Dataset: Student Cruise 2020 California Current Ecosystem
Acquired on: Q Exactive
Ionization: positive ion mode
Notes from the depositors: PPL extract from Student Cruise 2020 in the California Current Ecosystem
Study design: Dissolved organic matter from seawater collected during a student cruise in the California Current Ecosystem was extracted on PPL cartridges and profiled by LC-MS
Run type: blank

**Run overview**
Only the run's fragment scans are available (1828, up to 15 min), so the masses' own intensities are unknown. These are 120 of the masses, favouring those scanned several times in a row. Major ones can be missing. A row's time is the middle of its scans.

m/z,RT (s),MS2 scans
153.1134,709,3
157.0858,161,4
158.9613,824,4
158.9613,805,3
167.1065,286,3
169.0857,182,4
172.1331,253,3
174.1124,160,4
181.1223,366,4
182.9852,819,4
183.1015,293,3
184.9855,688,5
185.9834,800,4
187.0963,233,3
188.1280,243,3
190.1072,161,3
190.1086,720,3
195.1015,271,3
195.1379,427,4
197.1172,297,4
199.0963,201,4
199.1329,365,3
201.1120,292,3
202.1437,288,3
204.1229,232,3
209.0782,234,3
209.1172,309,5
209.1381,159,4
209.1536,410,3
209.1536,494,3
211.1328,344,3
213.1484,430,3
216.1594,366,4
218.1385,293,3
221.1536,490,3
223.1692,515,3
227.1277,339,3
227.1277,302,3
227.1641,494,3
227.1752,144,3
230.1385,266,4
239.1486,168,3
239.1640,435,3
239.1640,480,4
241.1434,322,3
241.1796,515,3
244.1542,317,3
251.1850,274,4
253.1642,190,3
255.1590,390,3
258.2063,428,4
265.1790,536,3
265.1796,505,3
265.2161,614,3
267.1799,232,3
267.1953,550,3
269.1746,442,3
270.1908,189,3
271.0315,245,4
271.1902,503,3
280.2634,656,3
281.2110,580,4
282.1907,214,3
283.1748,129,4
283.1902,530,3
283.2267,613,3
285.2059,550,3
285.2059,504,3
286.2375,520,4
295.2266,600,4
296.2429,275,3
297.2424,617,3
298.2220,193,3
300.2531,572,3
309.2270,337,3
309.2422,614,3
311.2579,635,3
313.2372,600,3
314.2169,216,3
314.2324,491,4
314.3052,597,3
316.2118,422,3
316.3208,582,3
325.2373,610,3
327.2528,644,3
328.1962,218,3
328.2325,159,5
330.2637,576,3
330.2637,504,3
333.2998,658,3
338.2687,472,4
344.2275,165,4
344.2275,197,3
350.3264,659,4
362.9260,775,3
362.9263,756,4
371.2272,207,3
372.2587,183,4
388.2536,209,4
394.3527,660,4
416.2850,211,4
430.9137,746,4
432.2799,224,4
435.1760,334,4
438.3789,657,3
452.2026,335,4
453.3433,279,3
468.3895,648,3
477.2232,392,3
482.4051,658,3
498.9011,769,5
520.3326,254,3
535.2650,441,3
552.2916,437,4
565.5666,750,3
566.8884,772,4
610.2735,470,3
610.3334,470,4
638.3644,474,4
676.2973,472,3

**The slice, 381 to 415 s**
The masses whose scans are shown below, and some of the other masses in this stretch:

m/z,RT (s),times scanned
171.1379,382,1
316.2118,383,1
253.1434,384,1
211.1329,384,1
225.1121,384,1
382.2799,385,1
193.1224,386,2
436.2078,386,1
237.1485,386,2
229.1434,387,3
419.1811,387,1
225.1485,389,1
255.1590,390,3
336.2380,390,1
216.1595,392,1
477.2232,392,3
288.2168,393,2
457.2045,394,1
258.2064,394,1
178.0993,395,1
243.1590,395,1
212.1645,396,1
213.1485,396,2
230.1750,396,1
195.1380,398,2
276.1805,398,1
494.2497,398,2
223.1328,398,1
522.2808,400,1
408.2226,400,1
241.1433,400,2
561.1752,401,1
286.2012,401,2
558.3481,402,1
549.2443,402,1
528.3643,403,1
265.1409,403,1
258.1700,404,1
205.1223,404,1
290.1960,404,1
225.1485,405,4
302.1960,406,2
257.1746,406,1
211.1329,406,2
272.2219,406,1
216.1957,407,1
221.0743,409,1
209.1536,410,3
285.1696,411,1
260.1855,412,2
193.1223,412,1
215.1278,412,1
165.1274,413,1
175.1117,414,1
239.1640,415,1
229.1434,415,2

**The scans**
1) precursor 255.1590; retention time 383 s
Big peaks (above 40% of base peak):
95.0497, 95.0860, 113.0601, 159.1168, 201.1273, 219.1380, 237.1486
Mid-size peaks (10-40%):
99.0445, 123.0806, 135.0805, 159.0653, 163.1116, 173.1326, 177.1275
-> Ion formula C14H23O4+; adduct and structure open. Estimated probability 1.00.
Fragment ions: 95.0497 = C6H7O+; 95.0860 = C7H11+; 99.0445 = C5H7O2+; 113.0601 = C6H9O2+; 123.0806 = C8H11O+; 135.0805 = C9H11O+; 159.0653 = C7H11O4+; 159.1168 = C12H15+; 163.1116 = C11H15O+; 173.1326 = C13H17+; 177.1275 = C12H17O+; 201.1273 = C14H17O+; 219.1380 = C14H19O2+; 237.1486 = C14H21O3+

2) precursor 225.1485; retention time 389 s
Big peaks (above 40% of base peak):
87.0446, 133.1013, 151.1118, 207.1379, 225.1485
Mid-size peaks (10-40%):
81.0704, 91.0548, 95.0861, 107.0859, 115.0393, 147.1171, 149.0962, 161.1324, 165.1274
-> Ion formula C13H21O3+; adduct and structure open. Estimated probability 1.00.
Fragment ions: 81.0704 = C6H9+; 87.0446 = C4H7O2+; 91.0548 = C7H7+; 95.0861 = C7H11+; 107.0859 = C8H11+; 115.0393 = C5H7O3+; 133.1013 = C10H13+; 147.1171 = C11H15+; 149.0962 = C10H13O+; 151.1118 = C10H15O+; 161.1324 = C12H17+; 165.1274 = C11H17O+; 207.1379 = C13H19O2+; 225.1485 = C13H21O3+ precursor

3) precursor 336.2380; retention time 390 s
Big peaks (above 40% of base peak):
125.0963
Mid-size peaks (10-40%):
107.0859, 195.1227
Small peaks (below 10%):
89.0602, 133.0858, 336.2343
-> Likely formula C16H30O6 ([M+NH4]+, ion C16H34NO6+). Estimated probability 0.99.
Fragment ions: 89.0602 = C4H9O2+; 107.0859 = C8H11+; 125.0963 = C8H13O+; 195.1227 = C8H19O5+

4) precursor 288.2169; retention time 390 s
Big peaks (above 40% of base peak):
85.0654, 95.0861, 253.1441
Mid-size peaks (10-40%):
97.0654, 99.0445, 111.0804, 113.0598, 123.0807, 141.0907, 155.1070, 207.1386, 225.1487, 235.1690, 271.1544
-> Likely formula C15H26O4 ([M+NH4]+, ion C15H30NO4+). Estimated probability 0.90.
Fragment ions: 85.0654 = C5H9O+; 95.0861 = C7H11+; 97.0654 = C6H9O+; 99.0445 = C5H7O2+; 111.0804 = C7H11O+; 113.0598 = C6H9O2+; 123.0807 = C8H11O+; 141.0907 = C8H13O2+; 155.1070 = C9H15O2+; 207.1386 = C13H19O2+; 225.1487 = C13H21O3+; 235.1690 = C15H23O2+

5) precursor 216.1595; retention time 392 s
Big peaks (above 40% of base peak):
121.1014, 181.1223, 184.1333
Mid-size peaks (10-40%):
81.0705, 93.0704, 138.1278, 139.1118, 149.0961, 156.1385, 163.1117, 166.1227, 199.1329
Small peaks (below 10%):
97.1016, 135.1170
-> Likely formula C11H21NO3 ([M+H]+, ion C11H22NO3+). Estimated probability 0.98. Likely class: Fatty Acyls.
Fragment ions: 81.0705 = C6H9+; 93.0704 = C7H9+; 97.1016 = C7H13+; 135.1170 = C10H15+; 138.1278 = C9H16N+; 139.1118 = C9H15O+; 149.0961 = C10H13O+; 156.1385 = C9H18NO+; 163.1117 = C11H15O+; 166.1227 = C10H16NO+; 181.1223 = C11H17O2+; 184.1333 = C10H18NO2+; 199.1329 = C11H19O3+

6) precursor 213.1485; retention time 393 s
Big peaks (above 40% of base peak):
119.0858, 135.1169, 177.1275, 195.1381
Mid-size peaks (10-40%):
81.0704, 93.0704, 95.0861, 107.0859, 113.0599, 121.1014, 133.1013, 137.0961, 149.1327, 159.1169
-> Likely formula C12H20O3 ([M+H]+, ion C12H21O3+). Estimated probability 0.88.
Fragment ions: 81.0704 = C6H9+; 93.0704 = C7H9+; 95.0861 = C7H11+; 107.0859 = C8H11+; 113.0599 = C6H9O2+; 119.0858 = C9H11+; 133.1013 = C10H13+; 135.1169 = C10H15+; 137.0961 = C9H13O+; 149.1327 = C11H17+; 159.1169 = C12H15+; 177.1275 = C12H17O+; 195.1381 = C12H19O2+

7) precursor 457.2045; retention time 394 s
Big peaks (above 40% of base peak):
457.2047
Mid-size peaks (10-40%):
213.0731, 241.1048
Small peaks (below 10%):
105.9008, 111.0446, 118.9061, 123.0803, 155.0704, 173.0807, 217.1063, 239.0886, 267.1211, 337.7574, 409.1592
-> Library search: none. No formula scored well. Small ions: 155.0704 C8H11O3+, 123.0803 C8H11O+, 111.0446 C6H7O2+.

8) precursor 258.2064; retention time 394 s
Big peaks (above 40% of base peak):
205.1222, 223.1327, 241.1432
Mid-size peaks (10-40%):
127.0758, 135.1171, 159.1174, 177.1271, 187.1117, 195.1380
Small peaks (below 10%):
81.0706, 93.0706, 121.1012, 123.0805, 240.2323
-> Likely formula C14H24O3 ([M+NH4]+, ion C14H28NO3+). Some main peaks are unassigned, so the spectrum may be mixed.

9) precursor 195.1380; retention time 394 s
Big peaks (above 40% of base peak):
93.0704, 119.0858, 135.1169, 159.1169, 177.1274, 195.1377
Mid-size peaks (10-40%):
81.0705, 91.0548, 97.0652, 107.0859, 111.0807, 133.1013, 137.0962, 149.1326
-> Elutes with scan 6, and the two masses fit one molecule, C12H20O3, as [M+H]+ there and [M+H-H2O]+ here. That would make the ion C12H19O2+.
Fragment ions: 81.0705 = C6H9+; 91.0548 = C7H7+; 93.0704 = C7H9+; 97.0652 = C6H9O+; 107.0859 = C8H11+; 111.0807 = C7H11O+; 119.0858 = C9H11+; 133.1013 = C10H13+; 135.1169 = C10H15+; 137.0962 = C9H13O+; 149.1326 = C11H17+; 159.1169 = C12H15+; 177.1274 = C12H17O+; 195.1377 = C12H19O2+ precursor

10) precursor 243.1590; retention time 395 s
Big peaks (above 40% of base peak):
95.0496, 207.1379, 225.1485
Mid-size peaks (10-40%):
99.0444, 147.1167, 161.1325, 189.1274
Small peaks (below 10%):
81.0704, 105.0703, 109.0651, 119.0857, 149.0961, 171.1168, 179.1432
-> Ion formula C13H23O4+; adduct and structure open. Estimated probability 1.00.
Fragment ions: 81.0704 = C6H9+; 95.0496 = C6H7O+; 99.0444 = C5H7O2+; 105.0703 = C8H9+; 109.0651 = C7H9O+; 119.0857 = C9H11+; 147.1167 = C11H15+; 149.0961 = C10H13O+; 161.1325 = C12H17+; 171.1168 = C13H15+; 179.1432 = C12H19O+; 189.1274 = C13H17O+; 207.1379 = C13H19O2+; 225.1485 = C13H21O3+

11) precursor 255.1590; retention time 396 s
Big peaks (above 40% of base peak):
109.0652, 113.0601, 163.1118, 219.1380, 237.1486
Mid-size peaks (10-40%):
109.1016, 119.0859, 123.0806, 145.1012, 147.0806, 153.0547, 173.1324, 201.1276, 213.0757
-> Ion formula C14H23O4+; adduct and structure open. Estimated probability 0.99.
Fragment ions: 109.0652 = C7H9O+; 109.1016 = C8H13+; 113.0601 = C6H9O2+; 119.0859 = C9H11+; 123.0806 = C8H11O+; 145.1012 = C11H13+; 153.0547 = C8H9O3+; 163.1118 = C11H15O+; 173.1324 = C13H17+; 201.1276 = C14H17O+; 219.1380 = C14H19O2+; 237.1486 = C14H21O3+

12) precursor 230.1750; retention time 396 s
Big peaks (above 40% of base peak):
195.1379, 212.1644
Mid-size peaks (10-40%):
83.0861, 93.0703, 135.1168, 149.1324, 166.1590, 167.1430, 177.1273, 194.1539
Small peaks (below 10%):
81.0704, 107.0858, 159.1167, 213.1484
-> Elutes with scan 6, and together they fit one molecule, C12H20O3, as [M+H]+ there and [M+NH4]+ here. So this ion is probably C12H24NO3+.
Structure candidates for C12H23NO3 [M+H]+, most likely first: 12-amino-12-oxododecanoic acid, NC(=O)CCCCCCCCCCC(=O)O (in silico) (21%); something else (79%)
Fragment ions: 81.0704 = C6H9+; 83.0861 = C6H11+; 93.0703 = C7H9+; 107.0858 = C8H11+; 135.1168 = C10H15+; 149.1324 = C11H17+; 159.1167 = C12H15+; 166.1590 = C11H20N+; 167.1430 = C11H19O+; 177.1273 = C12H17O+; 194.1539 = C12H20NO+; 195.1379 = C12H19O2+; 212.1644 = C12H22NO2+; 213.1484 = C12H21O3+

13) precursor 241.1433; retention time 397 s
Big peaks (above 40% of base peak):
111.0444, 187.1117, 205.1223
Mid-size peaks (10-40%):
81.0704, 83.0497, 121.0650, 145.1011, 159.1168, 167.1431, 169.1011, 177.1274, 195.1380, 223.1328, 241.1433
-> Ion formula C13H21O4+; adduct and structure open. Estimated probability 1.00.
Fragment ions: 81.0704 = C6H9+; 83.0497 = C5H7O+; 111.0444 = C6H7O2+; 121.0650 = C8H9O+; 145.1011 = C11H13+; 159.1168 = C12H15+; 167.1431 = C11H19O+; 169.1011 = C13H13+; 177.1274 = C12H17O+; 187.1117 = C13H15O+; 195.1380 = C12H19O2+; 205.1223 = C13H17O2+; 223.1328 = C13H19O3+; 241.1433 = C13H21O4+ precursor

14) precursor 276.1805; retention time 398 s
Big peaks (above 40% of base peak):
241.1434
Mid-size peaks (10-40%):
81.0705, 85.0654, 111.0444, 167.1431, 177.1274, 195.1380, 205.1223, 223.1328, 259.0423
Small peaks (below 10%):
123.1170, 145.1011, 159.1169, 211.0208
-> Level 3: related to the [M+NH4]+ ion of 4-Oxododecanedioic acid, O=C(O)CCCCCCCC(=O)CCC(=O)O, with +CH2 (+14.0157 Da). Likely C13H22O5, observed as [M+NH4]+. The scaffold is a hypothesis.
Fragment ions: 85.0654 = C5H9O+; 111.0444 = C6H7O2+; 123.1170 = C9H15+; 145.1011 = C11H13+; 159.1169 = C12H15+; 167.1431 = C11H19O+; 177.1274 = C12H17O+; 195.1380 = C12H19O2+; 205.1223 = C13H17O2+; 223.1328 = C13H19O3+; 241.1434 = C13H21O4+

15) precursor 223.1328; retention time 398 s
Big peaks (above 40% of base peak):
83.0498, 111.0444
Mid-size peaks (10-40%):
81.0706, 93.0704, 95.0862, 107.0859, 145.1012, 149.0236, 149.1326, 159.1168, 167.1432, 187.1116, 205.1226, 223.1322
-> Ion formula C13H19O3+; adduct and structure open. Estimated probability 1.00.
Fragment ions: 81.0706 = C6H9+; 83.0498 = C5H7O+; 93.0704 = C7H9+; 95.0862 = C7H11+; 107.0859 = C8H11+; 111.0444 = C6H7O2+; 145.1012 = C11H13+; 149.1326 = C11H17+; 159.1168 = C12H15+; 167.1432 = C11H19O+; 187.1116 = C13H15O+; 205.1226 = C13H17O2+; 223.1322 = C13H19O3+ precursor

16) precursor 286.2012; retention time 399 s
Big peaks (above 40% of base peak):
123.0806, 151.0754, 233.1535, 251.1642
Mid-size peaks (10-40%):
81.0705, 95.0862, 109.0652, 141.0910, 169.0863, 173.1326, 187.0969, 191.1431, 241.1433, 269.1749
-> Ion formula C15H28NO4+; adduct and structure open. Estimated probability 1.00.
Fragment ions: 81.0705 = C6H9+; 95.0862 = C7H11+; 109.0652 = C7H9O+; 123.0806 = C8H11O+; 141.0910 = C8H13O2+; 151.0754 = C9H11O2+; 169.0863 = C9H13O3+; 173.1326 = C13H17+; 187.0969 = C9H15O4+; 191.1431 = C13H19O+; 233.1535 = C15H21O2+; 241.1433 = C13H21O4+; 251.1642 = C15H23O3+; 269.1749 = C15H25O4+

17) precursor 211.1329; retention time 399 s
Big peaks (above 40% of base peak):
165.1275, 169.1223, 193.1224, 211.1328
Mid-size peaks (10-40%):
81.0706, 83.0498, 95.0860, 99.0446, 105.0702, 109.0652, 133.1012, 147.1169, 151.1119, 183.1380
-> Likely formula C12H18O3 ([M+H]+, ion C12H19O3+). Estimated probability 0.77.
Fragment ions: 81.0706 = C6H9+; 83.0498 = C5H7O+; 95.0860 = C7H11+; 99.0446 = C5H7O2+; 105.0702 = C8H9+; 109.0652 = C7H9O+; 133.1012 = C10H13+; 147.1169 = C11H15+; 151.1119 = C10H15O+; 165.1275 = C11H17O+; 169.1223 = C10H17O2+; 183.1380 = C11H19O2+; 193.1224 = C12H17O2+; 211.1328 = C12H19O3+ precursor

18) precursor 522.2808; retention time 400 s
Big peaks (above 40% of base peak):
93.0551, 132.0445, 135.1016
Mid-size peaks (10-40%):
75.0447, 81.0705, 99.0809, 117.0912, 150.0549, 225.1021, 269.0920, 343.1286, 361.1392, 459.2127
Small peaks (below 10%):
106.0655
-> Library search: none. No formula scored well. Small ions: 150.0549 C8H8NO2+, 135.1016 C6H15O3+, 132.0445 C8H6NO+, 117.0912 C6H13O2+, 106.0655 C7H8N+, 99.0809 C6H11O+, 93.0551 C3H9O3+, 81.0705 C6H9+, 75.0447 C3H7O2+.

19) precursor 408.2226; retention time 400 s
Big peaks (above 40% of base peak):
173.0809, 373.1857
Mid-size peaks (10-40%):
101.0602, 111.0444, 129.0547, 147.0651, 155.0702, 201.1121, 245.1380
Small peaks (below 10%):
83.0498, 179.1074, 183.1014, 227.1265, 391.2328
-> Likely formula C18H30O9 ([M+NH4]+, ion C18H34NO9+). Estimated probability 1.00.
Structure candidates for C18H30O9 [M+NH4]+, most likely first: O=C(O)CCCCC(=O)OCCCCOC(=O)CCCCC(=O)OCCO (in silico) (13%); something else (87%)
Fragment ions: 83.0498 = C5H7O+; 101.0602 = C5H9O2+; 111.0444 = C6H7O2+; 129.0547 = C6H9O3+; 147.0651 = C6H11O4+; 155.0702 = C8H11O3+; 173.0809 = C8H13O4+; 179.1074 = C11H15O2+; 183.1014 = C10H15O3+; 201.1121 = C10H17O4+; 373.1857 = C18H29O8+

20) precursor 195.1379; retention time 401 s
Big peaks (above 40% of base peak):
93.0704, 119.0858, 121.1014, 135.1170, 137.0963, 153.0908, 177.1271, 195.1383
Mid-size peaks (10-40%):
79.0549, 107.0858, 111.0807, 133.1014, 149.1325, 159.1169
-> Appears at about the same time as scan 6, and together they fit one molecule, C12H20O3, as [M+H]+ there and [M+H-H2O]+ here. So this ion is probably C12H19O2+.
Fragment ions: 79.0549 = C6H7+; 93.0704 = C7H9+; 107.0858 = C8H11+; 111.0807 = C7H11O+; 119.0858 = C9H11+; 133.1014 = C10H13+; 135.1170 = C10H15+; 137.0963 = C9H13O+; 149.1325 = C11H17+; 153.0908 = C9H13O2+; 159.1169 = C12H15+; 177.1271 = C12H17O+; 195.1383 = C12H19O2+ precursor

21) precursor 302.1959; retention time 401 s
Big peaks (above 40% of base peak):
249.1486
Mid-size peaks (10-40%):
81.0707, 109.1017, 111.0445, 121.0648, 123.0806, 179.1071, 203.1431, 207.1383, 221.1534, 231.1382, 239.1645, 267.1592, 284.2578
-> Likely formula C15H24O5 ([M+NH4]+, ion C15H28NO5+). Estimated probability 0.93.
Fragment ions: 81.0707 = C6H9+; 109.1017 = C8H13+; 111.0445 = C6H7O2+; 121.0648 = C8H9O+; 123.0806 = C8H11O+; 203.1431 = C14H19O+; 207.1383 = C13H19O2+; 221.1534 = C14H21O2+; 231.1382 = C15H19O2+; 239.1645 = C14H23O3+; 249.1486 = C15H21O3+; 267.1592 = C15H23O4+

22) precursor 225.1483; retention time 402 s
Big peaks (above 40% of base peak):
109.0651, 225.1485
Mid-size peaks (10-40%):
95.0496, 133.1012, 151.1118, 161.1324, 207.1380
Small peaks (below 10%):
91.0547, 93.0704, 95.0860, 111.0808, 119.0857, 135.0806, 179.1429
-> Likely formula C13H20O3 ([M+H]+, ion C13H21O3+). Estimated probability 0.77.
Fragment ions: 91.0547 = C7H7+; 93.0704 = C7H9+; 95.0496 = C6H7O+; 95.0860 = C7H11+; 109.0651 = C7H9O+; 111.0808 = C7H11O+; 119.0857 = C9H11+; 133.1012 = C10H13+; 135.0806 = C9H11O+; 151.1118 = C10H15O+; 161.1324 = C12H17+; 179.1429 = C12H19O+; 207.1380 = C13H19O2+; 225.1485 = C13H21O3+ precursor

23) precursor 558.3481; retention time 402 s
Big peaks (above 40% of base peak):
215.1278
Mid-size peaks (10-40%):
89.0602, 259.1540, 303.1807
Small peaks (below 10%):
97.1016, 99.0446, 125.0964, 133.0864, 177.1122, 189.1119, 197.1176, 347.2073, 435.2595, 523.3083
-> Likely formula C25H48O12 ([M+NH4]+, ion C25H52NO12+). Estimated probability 1.00.
Structure candidates for C25H48O12 [M+NH4]+, most likely first: O=C(O)CCCCCCCC(=O)OCCOCCOCCOCCOCCOCCOCCOCCO (in silico) (13%); O=C(CCCCCCCC(=O)OCCOCCOCCOCCO)OCCOCCOCCOCCO (in silico) (9%); something else (78%)
Fragment ions: 89.0602 = C4H9O2+; 97.1016 = C7H13+; 125.0964 = C8H13O+; 133.0864 = C6H13O3+; 215.1278 = C11H19O4+; 259.1540 = C13H23O5+; 303.1807 = C15H27O6+

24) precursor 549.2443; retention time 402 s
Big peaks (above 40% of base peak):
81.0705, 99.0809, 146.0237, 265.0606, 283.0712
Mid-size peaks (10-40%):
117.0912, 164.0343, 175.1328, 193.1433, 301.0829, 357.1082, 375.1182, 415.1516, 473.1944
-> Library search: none. No formula scored well. Small ions: 164.0343 C8H6NO3+, 117.0912 C6H13O2+, 99.0809 C6H11O+, 81.0705 C6H9+.

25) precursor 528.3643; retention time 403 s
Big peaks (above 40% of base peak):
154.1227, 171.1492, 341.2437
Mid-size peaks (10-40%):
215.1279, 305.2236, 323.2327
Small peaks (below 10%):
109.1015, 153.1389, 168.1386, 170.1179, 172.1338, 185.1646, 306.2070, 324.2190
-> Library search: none. Candidate ion formulas, none certain: C27H50N3O7+ 0.15. Small ions: 171.1492 C9H19N2O+, 170.1179 C9H16NO2+, 168.1386 C10H18NO+, 154.1227 C9H16NO+, 153.1389 C9H17N2+, 109.1015 C8H13+.

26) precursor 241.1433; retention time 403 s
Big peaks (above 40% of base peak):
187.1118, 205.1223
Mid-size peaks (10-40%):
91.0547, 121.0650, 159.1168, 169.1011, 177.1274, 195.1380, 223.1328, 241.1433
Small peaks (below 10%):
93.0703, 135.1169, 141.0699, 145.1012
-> Comes out with scan 14, and together they fit one molecule, C13H22O5, as [M+NH4]+ there and [M+H-H2O]+ here. That would make the ion C13H21O4+.
Fragment ions: 91.0547 = C7H7+; 93.0703 = C7H9+; 121.0650 = C8H9O+; 135.1169 = C10H15+; 141.0699 = C11H9+; 145.1012 = C11H13+; 159.1168 = C12H15+; 169.1011 = C13H13+; 177.1274 = C12H17O+; 187.1118 = C13H15O+; 195.1380 = C12H19O2+; 205.1223 = C13H17O2+; 223.1328 = C13H19O3+; 241.1433 = C13H21O4+ precursor

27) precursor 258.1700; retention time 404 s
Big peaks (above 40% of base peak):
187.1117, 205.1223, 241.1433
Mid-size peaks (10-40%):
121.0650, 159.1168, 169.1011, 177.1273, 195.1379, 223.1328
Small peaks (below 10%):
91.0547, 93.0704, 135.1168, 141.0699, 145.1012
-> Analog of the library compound (NC(CCCCCC(=O)O)CCCCC(=O)O); mass difference +12.0000, +C. So [M+H]+ of C13H23NO4. The scaffold is a hypothesis.
Fragment ions: 91.0547 = C7H7+; 93.0704 = C7H9+; 121.0650 = C8H9O+; 135.1168 = C10H15+; 141.0699 = C11H9+; 145.1012 = C11H13+; 159.1168 = C12H15+; 169.1011 = C13H13+; 177.1273 = C12H17O+; 187.1117 = C13H15O+; 205.1223 = C13H17O2+; 223.1328 = C13H19O3+; 241.1433 = C13H21O4+

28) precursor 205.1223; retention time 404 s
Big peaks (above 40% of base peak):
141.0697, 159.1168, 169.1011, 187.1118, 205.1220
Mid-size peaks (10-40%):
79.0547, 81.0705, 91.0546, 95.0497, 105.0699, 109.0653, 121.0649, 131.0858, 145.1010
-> Ion formula C13H17O2+; adduct and structure open. Estimated probability 0.99.
Fragment ions: 79.0547 = C6H7+; 81.0705 = C6H9+; 91.0546 = C7H7+; 95.0497 = C6H7O+; 105.0699 = C8H9+; 109.0653 = C7H9O+; 121.0649 = C8H9O+; 131.0858 = C10H11+; 141.0697 = C11H9+; 145.1010 = C11H13+; 159.1168 = C12H15+; 169.1011 = C13H13+; 187.1118 = C13H15O+; 205.1220 = C13H17O2+ precursor

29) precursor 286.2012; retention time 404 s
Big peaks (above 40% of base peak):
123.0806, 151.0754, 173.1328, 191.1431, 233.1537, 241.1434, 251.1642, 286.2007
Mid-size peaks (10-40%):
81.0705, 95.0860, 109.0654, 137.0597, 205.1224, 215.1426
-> Ion formula C15H28NO4+; adduct and structure open. Estimated probability 1.00.
Fragment ions: 81.0705 = C6H9+; 95.0860 = C7H11+; 109.0654 = C7H9O+; 123.0806 = C8H11O+; 137.0597 = C8H9O2+; 151.0754 = C9H11O2+; 173.1328 = C13H17+; 191.1431 = C13H19O+; 205.1224 = C13H17O2+; 233.1537 = C15H21O2+; 241.1434 = C13H21O4+; 251.1642 = C15H23O3+; 286.2007 = C15H28NO4+ precursor

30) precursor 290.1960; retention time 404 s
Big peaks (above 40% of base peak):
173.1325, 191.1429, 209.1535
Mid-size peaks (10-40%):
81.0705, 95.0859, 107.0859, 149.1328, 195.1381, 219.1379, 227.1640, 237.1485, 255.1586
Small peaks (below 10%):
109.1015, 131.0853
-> Likely formula C14H24O5 ([M+NH4]+, ion C14H28NO5+). Estimated probability 0.97.
Fragment ions: 81.0705 = C6H9+; 95.0859 = C7H11+; 107.0859 = C8H11+; 109.1015 = C8H13+; 131.0853 = C10H11+; 149.1328 = C11H17+; 173.1325 = C13H17+; 191.1429 = C13H19O+; 195.1381 = C12H19O2+; 209.1535 = C13H21O2+; 219.1379 = C14H19O2+; 227.1640 = C13H23O3+; 237.1485 = C14H21O3+

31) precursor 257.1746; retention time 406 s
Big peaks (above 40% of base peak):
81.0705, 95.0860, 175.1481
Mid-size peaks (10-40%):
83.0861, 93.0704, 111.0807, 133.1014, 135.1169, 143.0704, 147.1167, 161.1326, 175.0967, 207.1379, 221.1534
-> Ion formula C14H25O4+; adduct and structure open. Estimated probability 1.00.
Fragment ions: 81.0705 = C6H9+; 83.0861 = C6H11+; 93.0704 = C7H9+; 95.0860 = C7H11+; 111.0807 = C7H11O+; 133.1014 = C10H13+; 135.1169 = C10H15+; 143.0704 = C7H11O3+; 147.1167 = C11H15+; 161.1326 = C12H17+; 175.0967 = C8H15O4+; 175.1481 = C13H19+; 207.1379 = C13H19O2+; 221.1534 = C14H21O2+

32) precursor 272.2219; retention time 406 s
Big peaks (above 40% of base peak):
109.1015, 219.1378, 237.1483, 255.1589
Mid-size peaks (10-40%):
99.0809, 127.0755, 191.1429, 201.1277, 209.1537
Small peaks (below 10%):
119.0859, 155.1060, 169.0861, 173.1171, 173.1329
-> Likely formula C15H26O3 ([M+NH4]+, ion C15H30NO3+). Estimated probability 0.91.
Fragment ions: 99.0809 = C6H11O+; 109.1015 = C8H13+; 119.0859 = C9H11+; 127.0755 = C7H11O2+; 173.1171 = C9H17O3+; 173.1329 = C13H17+; 191.1429 = C13H19O+; 209.1537 = C13H21O2+

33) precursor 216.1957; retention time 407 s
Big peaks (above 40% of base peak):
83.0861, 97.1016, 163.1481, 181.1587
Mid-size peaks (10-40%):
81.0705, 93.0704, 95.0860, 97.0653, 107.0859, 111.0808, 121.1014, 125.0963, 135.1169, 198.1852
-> Ion formula C12H26NO2+; adduct and structure open. Estimated probability 1.00.
Fragment ions: 81.0705 = C6H9+; 83.0861 = C6H11+; 93.0704 = C7H9+; 95.0860 = C7H11+; 97.0653 = C6H9O+; 97.1016 = C7H13+; 107.0859 = C8H11+; 111.0808 = C7H11O+; 135.1169 = C10H15+; 163.1481 = C12H19+; 181.1587 = C12H21O+; 198.1852 = C12H24NO+

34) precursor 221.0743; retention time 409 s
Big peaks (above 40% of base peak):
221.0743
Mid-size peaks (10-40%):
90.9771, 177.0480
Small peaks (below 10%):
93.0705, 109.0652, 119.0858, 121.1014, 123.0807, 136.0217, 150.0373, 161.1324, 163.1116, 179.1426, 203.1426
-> Best ion formula, uncertain: C11H13N2OS+. The call may need more than this one scan. Estimated probability 0.84.
Fragment ions: 93.0705 = C7H9+; 109.0652 = C7H9O+; 119.0858 = C9H11+; 123.0807 = C8H11O+; 136.0217 = C7H6NS+; 150.0373 = C8H8NS+; 177.0480 = C9H9N2S+; 221.0743 = C11H13N2OS+ precursor

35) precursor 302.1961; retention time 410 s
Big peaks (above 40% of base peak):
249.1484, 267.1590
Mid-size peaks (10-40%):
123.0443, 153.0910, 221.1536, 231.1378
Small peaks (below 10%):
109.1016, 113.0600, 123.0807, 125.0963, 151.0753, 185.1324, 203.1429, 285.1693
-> Likely formula C15H24O5 ([M+NH4]+, ion C15H28NO5+). Estimated probability 0.98.
Fragment ions: 109.1016 = C8H13+; 113.0600 = C6H9O2+; 123.0443 = C7H7O2+; 123.0807 = C8H11O+; 125.0963 = C8H13O+; 151.0753 = C9H11O2+; 153.0910 = C9H13O2+; 185.1324 = C14H17+; 203.1429 = C14H19O+; 221.1536 = C14H21O2+; 231.1378 = C15H19O2+; 249.1484 = C15H21O3+; 267.1590 = C15H23O4+

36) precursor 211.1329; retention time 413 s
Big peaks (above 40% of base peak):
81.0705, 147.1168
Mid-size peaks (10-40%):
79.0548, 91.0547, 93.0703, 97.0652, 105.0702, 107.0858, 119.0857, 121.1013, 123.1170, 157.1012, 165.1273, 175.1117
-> A weak lead: FA 12:2;O2, C12H20O4, [M+H-H2O]+. Estimated probability 0.58.
Fragment ions: 79.0548 = C6H7+; 81.0705 = C6H9+; 91.0547 = C7H7+; 93.0703 = C7H9+; 97.0652 = C6H9O+; 105.0702 = C8H9+; 107.0858 = C8H11+; 119.0857 = C9H11+; 123.1170 = C9H15+; 147.1168 = C11H15+; 157.1012 = C12H13+; 165.1273 = C11H17O+; 175.1117 = C12H15O+

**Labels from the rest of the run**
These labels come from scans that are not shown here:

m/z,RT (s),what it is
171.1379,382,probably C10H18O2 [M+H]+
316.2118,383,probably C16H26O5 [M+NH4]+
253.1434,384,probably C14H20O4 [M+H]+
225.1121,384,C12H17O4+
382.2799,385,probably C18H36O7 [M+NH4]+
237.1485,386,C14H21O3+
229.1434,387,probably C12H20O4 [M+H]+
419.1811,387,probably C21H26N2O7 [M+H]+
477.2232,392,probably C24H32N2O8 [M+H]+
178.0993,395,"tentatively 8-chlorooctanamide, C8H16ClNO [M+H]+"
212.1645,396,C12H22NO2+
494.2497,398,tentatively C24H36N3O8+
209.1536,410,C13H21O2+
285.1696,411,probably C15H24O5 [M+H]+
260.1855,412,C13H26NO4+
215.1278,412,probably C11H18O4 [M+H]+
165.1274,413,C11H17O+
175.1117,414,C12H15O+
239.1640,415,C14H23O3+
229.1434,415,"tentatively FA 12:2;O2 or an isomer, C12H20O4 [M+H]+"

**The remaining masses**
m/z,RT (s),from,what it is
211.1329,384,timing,probably [M+H-H2O]+ of the molecule that gives 229.1434 (C12H20O4)
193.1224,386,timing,probably [M+H-2H2O]+ of the molecule that gives 229.1434 (C12H20O4)
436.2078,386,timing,probably [M+NH4]+ of the molecule that gives 419.1811 (C21H26N2O7)
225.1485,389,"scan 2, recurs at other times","C13H21O3+ (perhaps background, or a peak's tail)"
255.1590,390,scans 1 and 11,C14H23O4+
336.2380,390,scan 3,probably C16H30O6 [M+NH4]+
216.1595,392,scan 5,probably C11H21NO3 [M+H]+
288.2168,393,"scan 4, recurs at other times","probably C15H26O4 [M+NH4]+ (perhaps background, or a peak's tail)"
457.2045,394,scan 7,unknown
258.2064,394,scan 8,probably C14H24O3 [M+NH4]+ (the spectrum may be mixed)
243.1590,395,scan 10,C13H23O4+
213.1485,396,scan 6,probably C12H20O3 [M+H]+
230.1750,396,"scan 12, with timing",probably [M+NH4]+ of the molecule that gives 213.1485 (C12H20O3)
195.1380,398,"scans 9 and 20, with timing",probably [M+H-H2O]+ of the molecule that gives 213.1485 (C12H20O3)
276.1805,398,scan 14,probably C13H22O5 [M+NH4]+
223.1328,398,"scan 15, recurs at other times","C13H19O3+ (perhaps background, or a peak's tail)"
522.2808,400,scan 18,unknown
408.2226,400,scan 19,probably C18H30O9 [M+NH4]+
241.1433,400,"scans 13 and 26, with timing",probably [M+H-NH3]+ of the molecule that gives 258.1700 (C13H23NO4)
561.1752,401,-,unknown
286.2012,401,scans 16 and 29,C15H28NO4+
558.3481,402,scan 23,probably C25H48O12 [M+NH4]+
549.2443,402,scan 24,unknown
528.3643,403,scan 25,unknown
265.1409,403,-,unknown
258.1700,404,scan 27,probably C13H23NO4 [M+H]+
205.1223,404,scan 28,C13H17O2+
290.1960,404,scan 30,probably C14H24O5 [M+NH4]+
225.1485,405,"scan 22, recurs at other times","probably C13H20O3 [M+H]+ (perhaps background, or a peak's tail)"
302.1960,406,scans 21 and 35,probably C15H24O5 [M+NH4]+
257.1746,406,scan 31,C14H25O4+
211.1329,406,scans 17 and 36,"tentatively FA 12:2;O2, C12H20O4 [M+H-H2O]+"
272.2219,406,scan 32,probably C15H26O3 [M+NH4]+
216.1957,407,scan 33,C12H26NO2+
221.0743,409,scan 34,tentatively C11H13N2OS+
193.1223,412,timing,probably [M+H-2H2O]+ of the molecule that gives 229.1434 (tentatively FA 12:2;O2 or an isomer)

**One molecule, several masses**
- At 387 s, 3 masses probably come from one molecule, C12H20O4: 229.1434 [M+H]+, 211.1329 [M+H-H2O]+ and 193.1224 [M+H-2H2O]+.
- At 387 s, 2 masses probably come from one molecule, C21H26N2O7: 419.1811 [M+H]+ and 436.2078 [M+NH4]+.
- At 396 s, 3 masses probably come from one molecule, C12H20O3: 213.1485 [M+H]+, 230.1750 [M+NH4]+ and 195.1380 [M+H-H2O]+.
- At 404 s, 2 masses probably come from one molecule, C13H23NO4: 258.1700 [M+H]+ and 241.1433 [M+H-NH3]+.
- At 415 s, 2 masses probably come from one molecule, tentatively FA 12:2;O2 or an isomer (C12H20O4): 229.1434 [M+H]+ and 193.1223 [M+H-2H2O]+.